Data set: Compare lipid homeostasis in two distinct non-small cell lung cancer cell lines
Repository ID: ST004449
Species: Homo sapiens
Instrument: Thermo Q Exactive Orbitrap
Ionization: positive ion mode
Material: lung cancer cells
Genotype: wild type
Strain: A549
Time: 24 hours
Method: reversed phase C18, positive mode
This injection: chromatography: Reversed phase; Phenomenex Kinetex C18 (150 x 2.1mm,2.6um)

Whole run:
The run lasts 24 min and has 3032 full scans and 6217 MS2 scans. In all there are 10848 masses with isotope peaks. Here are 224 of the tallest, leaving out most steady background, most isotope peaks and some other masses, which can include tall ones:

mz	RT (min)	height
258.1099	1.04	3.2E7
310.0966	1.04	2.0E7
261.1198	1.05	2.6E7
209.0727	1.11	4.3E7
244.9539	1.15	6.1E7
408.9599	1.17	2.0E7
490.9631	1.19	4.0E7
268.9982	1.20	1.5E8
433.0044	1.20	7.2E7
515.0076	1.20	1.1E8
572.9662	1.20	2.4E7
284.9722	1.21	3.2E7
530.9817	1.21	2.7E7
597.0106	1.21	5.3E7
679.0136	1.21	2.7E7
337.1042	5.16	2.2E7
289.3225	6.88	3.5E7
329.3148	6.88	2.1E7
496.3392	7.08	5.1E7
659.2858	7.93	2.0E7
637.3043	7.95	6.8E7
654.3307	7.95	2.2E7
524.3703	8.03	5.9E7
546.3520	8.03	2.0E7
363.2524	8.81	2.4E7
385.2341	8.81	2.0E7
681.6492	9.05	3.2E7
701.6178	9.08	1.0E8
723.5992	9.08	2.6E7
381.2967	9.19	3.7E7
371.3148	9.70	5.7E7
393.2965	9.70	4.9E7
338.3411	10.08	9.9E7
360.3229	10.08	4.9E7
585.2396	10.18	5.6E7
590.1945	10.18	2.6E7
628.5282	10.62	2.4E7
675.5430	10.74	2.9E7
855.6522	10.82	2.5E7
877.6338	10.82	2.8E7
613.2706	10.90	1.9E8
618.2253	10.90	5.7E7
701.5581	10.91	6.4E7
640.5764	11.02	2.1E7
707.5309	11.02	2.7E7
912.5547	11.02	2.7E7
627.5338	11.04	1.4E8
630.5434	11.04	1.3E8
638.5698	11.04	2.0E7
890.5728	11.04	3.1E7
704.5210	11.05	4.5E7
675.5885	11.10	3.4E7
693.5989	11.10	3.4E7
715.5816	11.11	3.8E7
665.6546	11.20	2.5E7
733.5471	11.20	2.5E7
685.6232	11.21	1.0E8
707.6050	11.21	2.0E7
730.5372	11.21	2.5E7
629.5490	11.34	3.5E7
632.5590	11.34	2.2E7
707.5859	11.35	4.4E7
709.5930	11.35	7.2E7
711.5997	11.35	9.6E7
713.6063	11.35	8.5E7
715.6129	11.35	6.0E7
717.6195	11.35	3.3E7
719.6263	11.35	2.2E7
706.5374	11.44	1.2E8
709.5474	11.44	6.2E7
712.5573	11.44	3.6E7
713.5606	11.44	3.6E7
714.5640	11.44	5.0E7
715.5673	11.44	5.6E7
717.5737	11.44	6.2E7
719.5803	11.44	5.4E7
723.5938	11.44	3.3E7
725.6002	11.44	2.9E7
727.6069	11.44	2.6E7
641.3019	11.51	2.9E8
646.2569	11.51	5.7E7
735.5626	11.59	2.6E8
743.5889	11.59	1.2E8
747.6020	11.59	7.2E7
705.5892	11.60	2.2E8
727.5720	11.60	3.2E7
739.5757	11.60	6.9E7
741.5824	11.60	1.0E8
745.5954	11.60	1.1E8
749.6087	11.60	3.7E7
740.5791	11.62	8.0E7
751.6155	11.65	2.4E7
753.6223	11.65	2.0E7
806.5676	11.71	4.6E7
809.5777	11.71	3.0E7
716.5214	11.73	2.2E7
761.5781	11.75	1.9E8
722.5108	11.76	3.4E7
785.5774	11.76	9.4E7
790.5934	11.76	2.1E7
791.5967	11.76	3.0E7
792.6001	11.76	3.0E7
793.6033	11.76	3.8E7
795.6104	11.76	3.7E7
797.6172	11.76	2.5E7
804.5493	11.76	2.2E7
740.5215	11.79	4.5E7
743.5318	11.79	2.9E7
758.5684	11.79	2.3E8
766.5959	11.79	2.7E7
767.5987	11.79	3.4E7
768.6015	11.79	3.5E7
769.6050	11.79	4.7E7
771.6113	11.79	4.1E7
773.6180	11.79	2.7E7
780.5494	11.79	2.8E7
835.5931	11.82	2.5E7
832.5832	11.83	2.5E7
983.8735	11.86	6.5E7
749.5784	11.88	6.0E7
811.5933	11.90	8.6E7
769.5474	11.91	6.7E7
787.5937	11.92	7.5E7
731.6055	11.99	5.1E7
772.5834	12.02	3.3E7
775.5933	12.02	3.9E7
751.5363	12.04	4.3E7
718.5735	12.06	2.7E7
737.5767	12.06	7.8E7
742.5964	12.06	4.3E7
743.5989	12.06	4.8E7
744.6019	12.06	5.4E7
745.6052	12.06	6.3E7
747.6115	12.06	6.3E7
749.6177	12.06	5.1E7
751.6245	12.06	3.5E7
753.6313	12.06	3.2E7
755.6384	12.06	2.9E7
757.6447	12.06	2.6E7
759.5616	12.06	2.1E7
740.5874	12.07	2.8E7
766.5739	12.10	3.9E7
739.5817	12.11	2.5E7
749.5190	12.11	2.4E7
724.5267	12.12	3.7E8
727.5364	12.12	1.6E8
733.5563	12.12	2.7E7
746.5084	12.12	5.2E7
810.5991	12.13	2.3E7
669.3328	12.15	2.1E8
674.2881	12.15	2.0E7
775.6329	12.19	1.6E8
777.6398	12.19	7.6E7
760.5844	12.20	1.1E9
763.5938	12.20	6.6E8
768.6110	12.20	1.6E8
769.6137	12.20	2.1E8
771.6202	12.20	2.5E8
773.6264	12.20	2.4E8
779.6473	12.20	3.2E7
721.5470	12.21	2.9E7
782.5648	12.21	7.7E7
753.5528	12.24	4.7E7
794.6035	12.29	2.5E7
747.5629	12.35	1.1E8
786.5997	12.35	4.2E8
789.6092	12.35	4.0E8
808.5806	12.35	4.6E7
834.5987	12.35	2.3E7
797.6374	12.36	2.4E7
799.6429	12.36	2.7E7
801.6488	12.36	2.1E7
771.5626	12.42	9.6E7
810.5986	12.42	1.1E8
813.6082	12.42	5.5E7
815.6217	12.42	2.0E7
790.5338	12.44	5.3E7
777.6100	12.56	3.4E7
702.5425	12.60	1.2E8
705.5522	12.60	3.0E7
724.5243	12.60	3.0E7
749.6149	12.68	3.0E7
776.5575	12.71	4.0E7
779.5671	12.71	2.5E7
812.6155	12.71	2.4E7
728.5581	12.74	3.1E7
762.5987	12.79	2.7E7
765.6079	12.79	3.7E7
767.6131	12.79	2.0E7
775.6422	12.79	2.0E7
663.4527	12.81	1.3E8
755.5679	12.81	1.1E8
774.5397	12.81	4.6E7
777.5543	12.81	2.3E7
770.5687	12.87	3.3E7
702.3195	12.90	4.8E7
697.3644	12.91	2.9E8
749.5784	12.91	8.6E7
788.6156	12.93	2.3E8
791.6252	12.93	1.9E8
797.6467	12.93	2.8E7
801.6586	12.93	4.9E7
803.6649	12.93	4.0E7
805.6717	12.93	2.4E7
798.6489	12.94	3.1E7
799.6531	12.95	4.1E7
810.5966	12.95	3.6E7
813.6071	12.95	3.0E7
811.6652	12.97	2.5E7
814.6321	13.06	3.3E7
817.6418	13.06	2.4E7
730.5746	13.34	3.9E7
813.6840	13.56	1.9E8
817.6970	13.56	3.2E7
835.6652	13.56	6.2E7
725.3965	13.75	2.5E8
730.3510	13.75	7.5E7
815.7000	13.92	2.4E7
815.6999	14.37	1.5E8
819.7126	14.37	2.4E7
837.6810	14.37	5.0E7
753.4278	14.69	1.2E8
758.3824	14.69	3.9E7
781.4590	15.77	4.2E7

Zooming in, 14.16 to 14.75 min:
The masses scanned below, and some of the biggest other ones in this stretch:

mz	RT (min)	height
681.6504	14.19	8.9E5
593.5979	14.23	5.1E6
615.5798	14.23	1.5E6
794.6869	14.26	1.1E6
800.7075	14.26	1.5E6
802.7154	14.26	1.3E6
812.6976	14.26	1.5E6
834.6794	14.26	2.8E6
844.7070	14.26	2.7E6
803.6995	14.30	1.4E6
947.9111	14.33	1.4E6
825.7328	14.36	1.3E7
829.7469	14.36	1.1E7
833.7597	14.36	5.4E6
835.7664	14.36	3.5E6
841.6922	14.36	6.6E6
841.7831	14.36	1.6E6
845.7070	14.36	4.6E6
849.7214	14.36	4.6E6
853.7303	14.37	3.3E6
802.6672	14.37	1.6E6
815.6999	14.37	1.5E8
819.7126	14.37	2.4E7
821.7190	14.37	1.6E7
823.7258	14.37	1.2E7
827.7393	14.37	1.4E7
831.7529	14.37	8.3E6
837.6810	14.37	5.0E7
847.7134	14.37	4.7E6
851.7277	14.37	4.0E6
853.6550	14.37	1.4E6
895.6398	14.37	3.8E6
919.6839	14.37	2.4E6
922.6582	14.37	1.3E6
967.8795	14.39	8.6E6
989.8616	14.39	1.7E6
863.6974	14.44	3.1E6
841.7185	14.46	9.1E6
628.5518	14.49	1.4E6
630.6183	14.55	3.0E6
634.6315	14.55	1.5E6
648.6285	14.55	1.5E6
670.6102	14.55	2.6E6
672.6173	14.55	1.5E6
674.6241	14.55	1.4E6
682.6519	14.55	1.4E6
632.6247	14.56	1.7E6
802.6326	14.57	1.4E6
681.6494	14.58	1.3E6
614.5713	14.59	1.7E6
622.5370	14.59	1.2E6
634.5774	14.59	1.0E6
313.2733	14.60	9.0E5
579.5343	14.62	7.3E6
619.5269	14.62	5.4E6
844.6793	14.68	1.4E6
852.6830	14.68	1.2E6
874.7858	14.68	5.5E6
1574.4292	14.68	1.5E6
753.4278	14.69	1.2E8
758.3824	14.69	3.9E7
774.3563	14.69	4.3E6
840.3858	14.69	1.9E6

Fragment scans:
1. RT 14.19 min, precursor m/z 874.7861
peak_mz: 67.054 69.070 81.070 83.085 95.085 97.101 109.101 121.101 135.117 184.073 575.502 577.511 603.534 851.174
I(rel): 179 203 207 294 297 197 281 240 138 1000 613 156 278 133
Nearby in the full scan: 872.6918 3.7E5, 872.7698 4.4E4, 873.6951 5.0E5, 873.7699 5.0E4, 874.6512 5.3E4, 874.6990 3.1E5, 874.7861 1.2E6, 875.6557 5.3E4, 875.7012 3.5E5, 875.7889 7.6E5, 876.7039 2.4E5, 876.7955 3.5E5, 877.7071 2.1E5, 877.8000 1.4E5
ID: Lipid: TG 52:3 (C55H100O6, [M+NH4]+). Only the total of carbons and double bonds is known.
Peaks: 67.054 C5H7+ | 69.070 C5H9+ | 81.070 C6H9+ | 83.085 C6H11+ | 95.085 C7H11+ | 97.101 C7H13+ | 109.101 C8H13+ | 121.101 C9H13+ | 135.117 C10H15+ | 575.502 C37H67O4+ | 603.534 C39H71O4+

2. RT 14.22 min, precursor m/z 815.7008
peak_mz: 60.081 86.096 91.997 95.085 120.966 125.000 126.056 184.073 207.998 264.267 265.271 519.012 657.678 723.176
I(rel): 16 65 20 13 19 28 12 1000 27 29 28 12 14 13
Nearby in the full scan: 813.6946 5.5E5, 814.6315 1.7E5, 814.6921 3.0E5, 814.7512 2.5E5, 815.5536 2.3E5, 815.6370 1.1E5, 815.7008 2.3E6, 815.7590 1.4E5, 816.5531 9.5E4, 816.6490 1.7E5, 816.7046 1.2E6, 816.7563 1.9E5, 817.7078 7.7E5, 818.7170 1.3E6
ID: Lipid: SM 42:1;O2 (C47H95N2O6P, [M+H]+).
Peaks: 86.096 C5H12N+ | 184.073 C5H15NO4P+

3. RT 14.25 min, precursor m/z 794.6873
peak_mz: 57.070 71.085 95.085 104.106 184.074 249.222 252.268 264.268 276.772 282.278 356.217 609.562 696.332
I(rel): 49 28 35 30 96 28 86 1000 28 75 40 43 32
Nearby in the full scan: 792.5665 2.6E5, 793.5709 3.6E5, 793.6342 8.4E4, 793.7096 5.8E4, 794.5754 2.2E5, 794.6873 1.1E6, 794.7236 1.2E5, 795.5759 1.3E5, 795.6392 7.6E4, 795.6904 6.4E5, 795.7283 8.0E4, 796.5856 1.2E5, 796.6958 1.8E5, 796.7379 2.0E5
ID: Likely formula C48H93NO8 ([M+H-H2O]+, ion C48H92NO7+). Estimated probability 0.89.
Peaks: 57.070 C4H9+ | 252.268 C17H34N+ | 264.268 C18H34N+ | 282.278 C18H36NO+

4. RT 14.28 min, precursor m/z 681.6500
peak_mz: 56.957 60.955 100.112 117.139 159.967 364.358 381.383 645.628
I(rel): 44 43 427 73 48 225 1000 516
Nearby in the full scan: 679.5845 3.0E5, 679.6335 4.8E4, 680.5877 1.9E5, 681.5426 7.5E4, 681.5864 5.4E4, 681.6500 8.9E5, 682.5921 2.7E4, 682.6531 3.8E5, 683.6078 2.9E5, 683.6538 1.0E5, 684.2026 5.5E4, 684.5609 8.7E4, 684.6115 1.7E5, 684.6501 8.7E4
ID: Likely formula C42H84N2O4 ([M+H]+, ion C42H85N2O4+). Estimated probability 0.99.
Peaks: 100.112 C6H14N+ | 117.139 C6H17N2+ | 364.358 C24H46NO+ | 381.383 C24H49N2O+ | 645.628 C42H81N2O2+ (2 H2O lost)

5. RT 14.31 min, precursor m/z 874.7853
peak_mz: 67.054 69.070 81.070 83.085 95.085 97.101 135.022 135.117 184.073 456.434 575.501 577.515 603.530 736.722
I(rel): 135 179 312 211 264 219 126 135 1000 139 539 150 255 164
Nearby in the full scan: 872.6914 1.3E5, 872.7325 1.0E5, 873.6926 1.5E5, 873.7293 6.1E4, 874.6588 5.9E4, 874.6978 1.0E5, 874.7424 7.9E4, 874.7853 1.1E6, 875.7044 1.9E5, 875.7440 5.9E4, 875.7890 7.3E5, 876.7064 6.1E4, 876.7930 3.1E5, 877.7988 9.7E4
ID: triacylglycerol; TG 52:3; C55H100O6; [M+NH4]+. Only the total of carbons and double bonds is known.
Peaks: 67.054 C5H7+ | 69.070 C5H9+ | 81.070 C6H9+ | 83.085 C6H11+ | 95.085 C7H11+ | 97.101 C7H13+ | 135.117 C10H15+ | 575.501 C37H67O4+ | 577.515 C37H69O4+

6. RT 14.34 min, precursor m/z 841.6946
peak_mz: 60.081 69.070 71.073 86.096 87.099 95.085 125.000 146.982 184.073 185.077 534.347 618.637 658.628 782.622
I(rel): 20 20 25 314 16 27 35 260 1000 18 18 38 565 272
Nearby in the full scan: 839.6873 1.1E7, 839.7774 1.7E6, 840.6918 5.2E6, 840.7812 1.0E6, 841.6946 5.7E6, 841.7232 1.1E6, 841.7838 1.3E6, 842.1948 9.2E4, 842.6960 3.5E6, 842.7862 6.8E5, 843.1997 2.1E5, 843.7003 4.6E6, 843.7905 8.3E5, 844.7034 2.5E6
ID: Precursor loses C3H9N to 782.622. Fragments with one fitting formula: 86.096 C5H12N+. Formula: undetermined. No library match.

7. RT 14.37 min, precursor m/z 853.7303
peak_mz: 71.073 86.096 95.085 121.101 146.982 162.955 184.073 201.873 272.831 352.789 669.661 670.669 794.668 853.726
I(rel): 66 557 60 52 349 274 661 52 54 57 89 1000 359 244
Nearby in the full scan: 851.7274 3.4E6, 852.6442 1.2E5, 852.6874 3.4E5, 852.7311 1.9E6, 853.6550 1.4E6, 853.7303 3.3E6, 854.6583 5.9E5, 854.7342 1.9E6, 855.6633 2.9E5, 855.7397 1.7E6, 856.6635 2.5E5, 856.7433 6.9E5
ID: Fragments with one fitting formula: 121.101 C9H13+, 95.085 C7H11+, 86.096 C5H12N+. Formula: undetermined. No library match.

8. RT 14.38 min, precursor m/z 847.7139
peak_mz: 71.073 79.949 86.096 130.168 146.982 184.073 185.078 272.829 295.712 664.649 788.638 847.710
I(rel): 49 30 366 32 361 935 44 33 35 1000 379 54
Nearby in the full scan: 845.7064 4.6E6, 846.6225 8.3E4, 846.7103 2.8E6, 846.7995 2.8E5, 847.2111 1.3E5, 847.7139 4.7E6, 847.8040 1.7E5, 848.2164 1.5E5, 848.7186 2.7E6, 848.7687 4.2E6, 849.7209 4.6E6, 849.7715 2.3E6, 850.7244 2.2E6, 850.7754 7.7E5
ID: Precursor loses C3H9N to 788.638. Fragments with one fitting formula: 86.096 C5H12N+. Formula: undetermined. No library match.

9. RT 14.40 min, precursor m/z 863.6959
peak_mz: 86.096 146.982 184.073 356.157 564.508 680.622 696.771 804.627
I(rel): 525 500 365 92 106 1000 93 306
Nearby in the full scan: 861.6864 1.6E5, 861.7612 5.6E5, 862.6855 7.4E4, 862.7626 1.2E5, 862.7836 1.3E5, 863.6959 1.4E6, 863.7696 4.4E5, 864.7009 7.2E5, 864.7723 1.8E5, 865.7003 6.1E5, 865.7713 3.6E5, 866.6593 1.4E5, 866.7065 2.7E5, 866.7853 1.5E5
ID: Likely formula C49H97N2O6P ([M+Na]+, ion C49H97N2NaO6P+). Estimated probability 0.93.
Peaks: 86.096 C5H12N+ | 146.982 C2H5NaO4P+

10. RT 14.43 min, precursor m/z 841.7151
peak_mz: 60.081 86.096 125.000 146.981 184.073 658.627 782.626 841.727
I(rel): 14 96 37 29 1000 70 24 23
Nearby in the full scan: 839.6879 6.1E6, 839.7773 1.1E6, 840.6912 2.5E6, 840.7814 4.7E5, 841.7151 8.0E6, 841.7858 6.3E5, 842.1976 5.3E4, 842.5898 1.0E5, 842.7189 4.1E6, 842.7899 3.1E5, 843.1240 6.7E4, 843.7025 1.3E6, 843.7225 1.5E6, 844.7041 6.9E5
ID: Elutes with scan 9, and the two masses fit one molecule, C49H97N2O6P, as [M+Na]+ there and [M+H]+ here. [M+H]+ of SM 44:2;O2, C49H97N2O6P. Estimated probability 0.96.
Peaks: 86.096 C5H12N+ | 184.073 C5H15NO4P+

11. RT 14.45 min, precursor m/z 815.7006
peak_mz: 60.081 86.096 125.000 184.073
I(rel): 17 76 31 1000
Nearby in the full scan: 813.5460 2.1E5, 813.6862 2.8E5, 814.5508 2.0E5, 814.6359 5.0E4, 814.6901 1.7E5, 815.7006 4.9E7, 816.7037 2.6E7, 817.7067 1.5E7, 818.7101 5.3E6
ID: [M+H]+ of SM 42:1;O2, C47H95N2O6P. Estimated probability 0.93.
Peaks: 86.096 C5H12N+ | 184.073 C5H15NO4P+

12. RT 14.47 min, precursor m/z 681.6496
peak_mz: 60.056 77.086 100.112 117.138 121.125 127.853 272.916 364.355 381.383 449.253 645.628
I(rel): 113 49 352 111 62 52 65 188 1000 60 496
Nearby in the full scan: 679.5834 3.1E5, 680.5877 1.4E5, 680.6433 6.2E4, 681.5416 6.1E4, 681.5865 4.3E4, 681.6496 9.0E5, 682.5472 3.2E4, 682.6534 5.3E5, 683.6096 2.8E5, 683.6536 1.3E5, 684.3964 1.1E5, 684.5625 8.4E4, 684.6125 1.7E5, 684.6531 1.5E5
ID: Likely formula C42H84N2O4 ([M+H]+, ion C42H85N2O4+). Estimated probability 0.98.
Peaks: 100.112 C6H14N+ | 117.138 C6H17N2+ | 381.383 C24H49N2O+ | 645.628 C42H81N2O2+ (2 H2O lost)

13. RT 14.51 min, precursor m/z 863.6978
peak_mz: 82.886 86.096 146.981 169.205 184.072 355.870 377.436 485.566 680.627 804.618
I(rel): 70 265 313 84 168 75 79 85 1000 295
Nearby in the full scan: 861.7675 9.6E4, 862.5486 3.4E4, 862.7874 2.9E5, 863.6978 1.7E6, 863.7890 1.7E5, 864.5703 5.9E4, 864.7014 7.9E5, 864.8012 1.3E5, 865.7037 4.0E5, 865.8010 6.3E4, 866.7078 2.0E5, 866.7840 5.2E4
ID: Comes out with scan 10, and together they fit one molecule, C49H97N2O6P, as [M+H]+ there and [M+Na]+ here. So this ion is probably C49H97N2NaO6P+.
Peaks: 86.096 C5H12N+ | 146.981 C2H5NaO4P+

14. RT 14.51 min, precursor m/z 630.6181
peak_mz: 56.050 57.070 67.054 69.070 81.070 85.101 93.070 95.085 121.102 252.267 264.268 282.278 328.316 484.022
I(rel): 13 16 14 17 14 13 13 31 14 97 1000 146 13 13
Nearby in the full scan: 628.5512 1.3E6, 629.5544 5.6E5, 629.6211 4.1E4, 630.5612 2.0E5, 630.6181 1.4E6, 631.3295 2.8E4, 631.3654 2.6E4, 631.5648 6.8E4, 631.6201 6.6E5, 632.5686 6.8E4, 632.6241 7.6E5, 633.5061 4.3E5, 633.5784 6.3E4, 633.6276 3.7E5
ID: Level 3: Cer 18:1;O2/24:1 | C42H81NO3 | [M+H-H2O]+. Double-bond positions are not determined.
Peaks: 252.267 C17H34N+ | 264.268 C18H34N+ | 282.278 C18H36NO+

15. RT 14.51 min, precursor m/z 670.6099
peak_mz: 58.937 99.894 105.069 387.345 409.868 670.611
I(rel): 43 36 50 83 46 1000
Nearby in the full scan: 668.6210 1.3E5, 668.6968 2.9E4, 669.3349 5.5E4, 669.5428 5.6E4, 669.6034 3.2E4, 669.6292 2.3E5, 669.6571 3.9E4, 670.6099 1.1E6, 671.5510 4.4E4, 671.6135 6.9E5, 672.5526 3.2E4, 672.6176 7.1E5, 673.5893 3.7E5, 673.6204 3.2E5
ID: [M+Na]+ of Cer 42:2;O2, C42H81NO3. This ion alone may not settle the call. Estimated probability 0.93.
Peaks: 105.069 C8H9+ | 670.611 C42H81NNaO3+ (precursor)

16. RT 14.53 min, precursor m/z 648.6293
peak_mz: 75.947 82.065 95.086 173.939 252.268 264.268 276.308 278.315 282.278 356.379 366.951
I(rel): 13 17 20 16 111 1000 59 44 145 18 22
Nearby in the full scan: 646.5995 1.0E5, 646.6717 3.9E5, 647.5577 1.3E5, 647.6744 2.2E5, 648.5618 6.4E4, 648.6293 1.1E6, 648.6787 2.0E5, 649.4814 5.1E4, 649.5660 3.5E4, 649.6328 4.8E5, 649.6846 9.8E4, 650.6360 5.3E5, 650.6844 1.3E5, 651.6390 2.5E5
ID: Comes out with scan 15, and the two masses fit one molecule, C42H81NO3, as [M+Na]+ there and [M+H]+ here. [M+H]+ of Cer 18:1;O2/24:1, C42H81NO3 (rule-based lipid annotation). Double-bond positions are not determined.
Peaks: 252.268 C17H34N+ | 264.268 C18H34N+ | 282.278 C18H36NO+

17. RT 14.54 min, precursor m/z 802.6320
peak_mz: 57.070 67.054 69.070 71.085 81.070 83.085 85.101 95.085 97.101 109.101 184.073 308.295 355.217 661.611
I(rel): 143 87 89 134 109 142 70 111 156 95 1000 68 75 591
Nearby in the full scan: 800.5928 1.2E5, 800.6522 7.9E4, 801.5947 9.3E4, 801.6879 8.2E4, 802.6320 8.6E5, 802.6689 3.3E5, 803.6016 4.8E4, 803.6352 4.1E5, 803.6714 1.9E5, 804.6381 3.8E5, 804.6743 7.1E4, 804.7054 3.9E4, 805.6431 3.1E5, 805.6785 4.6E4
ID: Ion formula C45H89NO8P+; adduct and structure open. Estimated probability 1.00.
Peaks: 57.070 C4H9+ | 67.054 C5H7+ | 69.070 C5H9+ | 71.085 C5H11+ | 81.070 C6H9+ | 83.085 C6H11+ | 85.101 C6H13+ | 95.085 C7H11+ | 97.101 C7H13+ | 109.101 C8H13+ | 184.073 C5H15NO4P+ | 308.295 C20H38NO+ | 661.611 C43H81O4+

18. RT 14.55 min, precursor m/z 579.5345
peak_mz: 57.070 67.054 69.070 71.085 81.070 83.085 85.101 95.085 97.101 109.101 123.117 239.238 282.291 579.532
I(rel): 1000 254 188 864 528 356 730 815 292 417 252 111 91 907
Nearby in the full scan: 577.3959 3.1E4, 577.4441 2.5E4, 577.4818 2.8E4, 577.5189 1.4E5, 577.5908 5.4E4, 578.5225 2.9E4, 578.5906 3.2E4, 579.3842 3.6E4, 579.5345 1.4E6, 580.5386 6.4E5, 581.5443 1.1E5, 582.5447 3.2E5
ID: Ion formula C37H71O4+; adduct and structure open. Estimated probability 1.00.
Peaks: 57.070 C4H9+ | 67.054 C5H7+ | 69.070 C5H9+ | 71.085 C5H11+ | 81.070 C6H9+ | 83.085 C6H11+ | 85.101 C6H13+ | 95.085 C7H11+ | 97.101 C7H13+ | 109.101 C8H13+ | 123.117 C9H15+ | 579.532 C37H71O4+ (precursor)

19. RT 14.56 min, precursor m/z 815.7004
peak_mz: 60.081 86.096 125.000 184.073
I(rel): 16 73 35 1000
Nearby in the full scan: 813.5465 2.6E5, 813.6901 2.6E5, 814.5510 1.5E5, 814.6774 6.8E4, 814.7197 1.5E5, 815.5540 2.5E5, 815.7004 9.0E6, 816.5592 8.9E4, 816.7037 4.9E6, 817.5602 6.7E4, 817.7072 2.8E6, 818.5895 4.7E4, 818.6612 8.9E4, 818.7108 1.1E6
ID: [M+H]+ of SM 42:1;O2, C47H95N2O6P. Estimated probability 0.93.
Peaks: 86.096 C5H12N+ | 184.073 C5H15NO4P+

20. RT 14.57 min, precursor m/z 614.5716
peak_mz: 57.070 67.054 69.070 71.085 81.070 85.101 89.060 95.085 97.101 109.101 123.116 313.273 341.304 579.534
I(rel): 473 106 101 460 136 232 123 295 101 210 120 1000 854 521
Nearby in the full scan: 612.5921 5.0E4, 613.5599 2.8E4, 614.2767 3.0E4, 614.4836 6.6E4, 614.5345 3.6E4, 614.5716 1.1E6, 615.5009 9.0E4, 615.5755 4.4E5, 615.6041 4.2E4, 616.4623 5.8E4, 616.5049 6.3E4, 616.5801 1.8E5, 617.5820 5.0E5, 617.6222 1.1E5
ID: Fragments are those of a diacylglycerol. Mass fits DG 16:0_18:0, C37H72O5, as [M+NH4]+.
Peaks: 57.070 C4H9+ | 67.054 C5H7+ | 69.070 C5H9+ | 71.085 C5H11+ | 81.070 C6H9+ | 85.101 C6H13+ | 95.085 C7H11+ | 97.101 C7H13+ | 109.101 C8H13+ | 123.116 C9H15+ | 313.273 C19H37O3+ | 341.304 C21H41O3+ | 579.534 C37H71O4+ (H2O + NH3 lost)

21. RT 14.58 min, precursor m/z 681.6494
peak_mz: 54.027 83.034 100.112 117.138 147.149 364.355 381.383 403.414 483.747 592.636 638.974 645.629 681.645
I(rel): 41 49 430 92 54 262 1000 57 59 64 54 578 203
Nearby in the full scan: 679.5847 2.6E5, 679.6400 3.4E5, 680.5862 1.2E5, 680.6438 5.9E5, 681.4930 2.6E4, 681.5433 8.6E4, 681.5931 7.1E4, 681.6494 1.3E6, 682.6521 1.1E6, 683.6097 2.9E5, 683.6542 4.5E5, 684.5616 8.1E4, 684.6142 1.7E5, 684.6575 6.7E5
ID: Likely formula C42H84N2O4 ([M+H]+, ion C42H85N2O4+). Estimated probability 0.98.
Peaks: 100.112 C6H14N+ | 117.138 C6H17N2+ | 147.149 C7H19N2O+ | 364.355 C24H46NO+ | 381.383 C24H49N2O+ | 592.636 C40H82NO+ (C2H3NO3 lost) | 645.629 C42H81N2O2+ (2 H2O lost) | 681.645 C42H85N2O4+ (precursor)

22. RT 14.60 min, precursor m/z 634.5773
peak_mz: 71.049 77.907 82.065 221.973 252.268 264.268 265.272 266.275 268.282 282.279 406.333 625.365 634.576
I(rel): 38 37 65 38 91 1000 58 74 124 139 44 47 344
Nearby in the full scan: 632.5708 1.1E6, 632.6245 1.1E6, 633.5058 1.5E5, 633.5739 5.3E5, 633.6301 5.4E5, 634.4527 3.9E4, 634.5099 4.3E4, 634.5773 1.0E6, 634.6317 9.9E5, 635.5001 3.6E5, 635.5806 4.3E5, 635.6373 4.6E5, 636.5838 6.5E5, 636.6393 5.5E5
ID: Likely formula C40H75NO4 ([M+H]+, ion C40H76NO4+). Estimated probability 0.76. The spectrum may be mixed.
Peaks: 82.065 C5H8N+ | 252.268 C17H34N+ | 264.268 C18H34N+ | 282.279 C18H36NO+ | 634.576 C40H76NO4+ (precursor)

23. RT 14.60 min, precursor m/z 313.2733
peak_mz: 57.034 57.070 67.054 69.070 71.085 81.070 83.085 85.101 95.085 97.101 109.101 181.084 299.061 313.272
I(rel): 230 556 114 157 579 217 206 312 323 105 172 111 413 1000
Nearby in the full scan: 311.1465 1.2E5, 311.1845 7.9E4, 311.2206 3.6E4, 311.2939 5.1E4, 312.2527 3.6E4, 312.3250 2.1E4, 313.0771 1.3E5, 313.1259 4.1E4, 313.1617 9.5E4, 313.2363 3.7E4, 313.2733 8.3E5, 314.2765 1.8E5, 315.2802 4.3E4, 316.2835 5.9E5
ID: Probably MG 16:0, C19H38O4, as [M+H-H2O]+. Estimated probability 0.72.
Peaks: 57.034 C3H5O+ | 57.070 C4H9+ | 67.054 C5H7+ | 69.070 C5H9+ | 71.085 C5H11+ | 81.070 C6H9+ | 83.085 C6H11+ | 85.101 C6H13+ | 95.085 C7H11+ | 97.101 C7H13+ | 109.101 C8H13+ | 313.272 C19H37O3+ (precursor)

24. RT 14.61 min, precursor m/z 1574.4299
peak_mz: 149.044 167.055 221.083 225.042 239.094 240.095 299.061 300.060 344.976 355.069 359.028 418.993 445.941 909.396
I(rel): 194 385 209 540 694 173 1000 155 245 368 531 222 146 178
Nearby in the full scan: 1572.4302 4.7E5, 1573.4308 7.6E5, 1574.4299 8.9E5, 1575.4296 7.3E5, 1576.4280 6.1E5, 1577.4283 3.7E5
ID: Reads as siloxane background ion. Estimated probability 0.95.

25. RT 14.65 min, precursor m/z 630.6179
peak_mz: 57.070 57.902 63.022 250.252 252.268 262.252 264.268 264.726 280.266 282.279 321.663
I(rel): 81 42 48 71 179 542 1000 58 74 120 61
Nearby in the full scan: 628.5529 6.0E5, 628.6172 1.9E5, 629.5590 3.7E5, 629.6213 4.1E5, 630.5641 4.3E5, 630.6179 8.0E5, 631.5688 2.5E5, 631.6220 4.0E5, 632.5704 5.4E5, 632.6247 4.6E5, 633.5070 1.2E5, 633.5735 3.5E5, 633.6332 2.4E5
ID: Lipid: Cer 42:2;O2 (C42H81NO3, [M+H-H2O]+).
Peaks: 57.070 C4H9+ | 63.022 C5H3+ | 250.252 C17H32N+ | 252.268 C17H34N+ | 262.252 C18H32N+ | 264.268 C18H34N+ | 282.279 C18H36NO+

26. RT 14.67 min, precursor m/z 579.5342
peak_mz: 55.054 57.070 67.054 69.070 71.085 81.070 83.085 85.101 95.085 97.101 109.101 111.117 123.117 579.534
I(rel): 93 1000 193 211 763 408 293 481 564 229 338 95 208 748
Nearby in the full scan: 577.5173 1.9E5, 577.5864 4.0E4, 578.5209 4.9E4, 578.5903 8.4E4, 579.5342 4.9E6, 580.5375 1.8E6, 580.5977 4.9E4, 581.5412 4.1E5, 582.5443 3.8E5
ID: Appears at about the same time as scan 20, and together they fit one molecule, C37H72O5, as [M+NH4]+ there and [M+H-H2O]+ here. So this ion is probably C37H71O4+.
Peaks: 55.054 C4H7+ | 57.070 C4H9+ | 67.054 C5H7+ | 69.070 C5H9+ | 71.085 C5H11+ | 81.070 C6H9+ | 83.085 C6H11+ | 85.101 C6H13+ | 95.085 C7H11+ | 97.101 C7H13+ | 109.101 C8H13+ | 111.117 C8H15+ | 123.117 C9H15+ | 579.534 C37H71O4+ (precursor)

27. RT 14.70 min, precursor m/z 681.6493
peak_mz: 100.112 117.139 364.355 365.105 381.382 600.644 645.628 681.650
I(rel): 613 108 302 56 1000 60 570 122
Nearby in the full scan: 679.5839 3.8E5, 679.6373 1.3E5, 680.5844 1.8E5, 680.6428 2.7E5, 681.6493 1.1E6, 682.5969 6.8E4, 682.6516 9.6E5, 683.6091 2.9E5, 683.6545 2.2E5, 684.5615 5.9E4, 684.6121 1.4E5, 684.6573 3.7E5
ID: Ion formula C42H85N2O4+; adduct and structure open. Estimated probability 1.00.
Peaks: 100.112 C6H14N+ | 117.139 C6H17N2+ | 364.355 C24H46NO+ | 381.382 C24H49N2O+ | 645.628 C42H81N2O2+ (2 H2O lost) | 681.650 C42H85N2O4+ (precursor)

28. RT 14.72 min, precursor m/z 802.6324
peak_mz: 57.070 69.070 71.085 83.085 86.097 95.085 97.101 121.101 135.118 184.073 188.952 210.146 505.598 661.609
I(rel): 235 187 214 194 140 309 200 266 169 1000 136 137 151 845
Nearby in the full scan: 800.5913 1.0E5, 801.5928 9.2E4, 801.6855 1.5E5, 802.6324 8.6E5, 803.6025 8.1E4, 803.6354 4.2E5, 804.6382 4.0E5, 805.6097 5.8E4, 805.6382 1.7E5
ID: Ion formula C45H89NO8P+; adduct and structure open. Estimated probability 1.00.
Peaks: 57.070 C4H9+ | 69.070 C5H9+ | 71.085 C5H11+ | 83.085 C6H11+ | 86.097 C5H12N+ | 95.085 C7H11+ | 97.101 C7H13+ | 121.101 C9H13+ | 184.073 C5H15NO4P+ | 661.609 C43H81O4+

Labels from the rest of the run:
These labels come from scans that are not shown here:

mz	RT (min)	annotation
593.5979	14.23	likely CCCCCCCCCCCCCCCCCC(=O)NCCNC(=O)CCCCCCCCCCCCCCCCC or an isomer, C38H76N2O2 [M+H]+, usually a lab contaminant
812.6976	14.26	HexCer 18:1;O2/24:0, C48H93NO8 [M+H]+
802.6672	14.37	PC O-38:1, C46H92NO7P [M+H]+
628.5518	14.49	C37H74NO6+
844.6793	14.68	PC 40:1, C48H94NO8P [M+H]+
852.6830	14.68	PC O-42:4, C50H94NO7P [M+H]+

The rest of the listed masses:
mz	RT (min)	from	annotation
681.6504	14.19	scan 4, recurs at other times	probably C42H84N2O4 [M+H]+ (perhaps background, or a peak's tail)
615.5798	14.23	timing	probably [M+Na]+ of the molecule that gives 593.5979 (C38H76N2O2), usually a lab contaminant
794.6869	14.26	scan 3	probably C48H93NO8 [M+H-H2O]+
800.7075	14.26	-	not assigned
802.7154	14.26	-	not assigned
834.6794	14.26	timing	probably [M+Na]+ of the molecule that gives 812.6976 (HexCer 18:1;O2/24:0)
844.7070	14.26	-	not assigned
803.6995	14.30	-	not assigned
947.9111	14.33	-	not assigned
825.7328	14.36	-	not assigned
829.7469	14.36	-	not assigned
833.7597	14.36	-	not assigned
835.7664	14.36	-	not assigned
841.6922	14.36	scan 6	not assigned
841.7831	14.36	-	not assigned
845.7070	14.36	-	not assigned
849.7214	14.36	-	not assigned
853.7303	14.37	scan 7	not assigned
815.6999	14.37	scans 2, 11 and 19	SM 42:1;O2, C47H95N2O6P [M+H]+
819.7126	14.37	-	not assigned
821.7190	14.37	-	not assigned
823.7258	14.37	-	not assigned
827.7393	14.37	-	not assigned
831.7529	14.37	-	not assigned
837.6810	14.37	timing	probably [M+Na]+ of the molecule that gives 815.6999 (SM 42:1;O2)
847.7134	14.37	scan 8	not assigned
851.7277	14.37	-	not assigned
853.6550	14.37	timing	probably [M+K]+ of the molecule that gives 815.6999 (SM 42:1;O2)
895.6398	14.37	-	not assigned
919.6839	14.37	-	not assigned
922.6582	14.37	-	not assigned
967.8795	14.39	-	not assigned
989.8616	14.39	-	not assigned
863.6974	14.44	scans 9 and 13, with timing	probably [M+Na]+ of the molecule that gives 841.7185 (SM 44:2;O2)
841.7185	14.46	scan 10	SM 44:2;O2, C49H97N2O6P [M+H]+
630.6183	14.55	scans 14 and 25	Cer 18:1;O2/24:1, C42H81NO3 [M+H-H2O]+
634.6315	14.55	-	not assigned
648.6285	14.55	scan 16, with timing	probably [M+H]+ of the molecule that gives 670.6102 (likely Cer 42:2;O2)
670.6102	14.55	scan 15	likely Cer 42:2;O2, C42H81NO3 [M+Na]+
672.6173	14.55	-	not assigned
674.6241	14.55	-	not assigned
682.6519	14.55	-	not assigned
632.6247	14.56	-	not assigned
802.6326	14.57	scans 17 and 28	C45H89NO8P+
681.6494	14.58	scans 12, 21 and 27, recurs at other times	probably C42H84N2O4 [M+H]+ (perhaps background, or a peak's tail)
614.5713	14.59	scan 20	DG 16:0_18:0, C37H72O5 [M+NH4]+
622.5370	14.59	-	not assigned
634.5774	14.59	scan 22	probably C40H75NO4 [M+H]+ (the spectrum may be mixed)
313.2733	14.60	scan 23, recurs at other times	likely MG 16:0, C19H38O4 [M+H-H2O]+ (perhaps background, or a peak's tail)
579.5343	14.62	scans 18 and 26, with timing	probably [M+H-H2O]+ of the molecule that gives 614.5713 (DG 16:0_18:0)
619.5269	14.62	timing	probably [M+Na]+ of the molecule that gives 614.5713 (DG 16:0_18:0)
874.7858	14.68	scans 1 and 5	TG 52:3, C55H100O6 [M+NH4]+
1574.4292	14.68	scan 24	probably a siloxane background ion
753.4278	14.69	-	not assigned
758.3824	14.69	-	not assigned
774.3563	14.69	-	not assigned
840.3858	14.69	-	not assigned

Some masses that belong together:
- At 14.23 min, 2 masses probably come from one molecule, likely CCCCCCCCCCCCCCCCCC(=O)NCCNC(=O)CCCCCCCCCCCCCCCCC or an isomer (C38H76N2O2), usually a lab contaminant: 593.5979 [M+H]+ and 615.5798 [M+Na]+.
- At 14.26 min, 2 masses probably come from one molecule, HexCer 18:1;O2/24:0 (C48H93NO8): 812.6976 [M+H]+ and 834.6794 [M+Na]+.
- At 14.37 min, 3 masses probably come from one molecule, SM 42:1;O2 (C47H95N2O6P): 815.6999 [M+H]+, 837.6810 [M+Na]+ and 853.6550 [M+K]+.
- At 14.46 min, 2 masses probably come from one molecule, SM 44:2;O2 (C49H97N2O6P): 841.7185 [M+H]+ and 863.6974 [M+Na]+.
- At 14.55 min, 2 masses probably come from one molecule, likely Cer 42:2;O2 (C42H81NO3): 670.6102 [M+Na]+ and 648.6285 [M+H]+.
- At 14.59 min, 3 masses probably come from one molecule, DG 16:0_18:0 (C37H72O5): 614.5713 [M+NH4]+, 619.5269 [M+Na]+ and 579.5343 [M+H-H2O]+.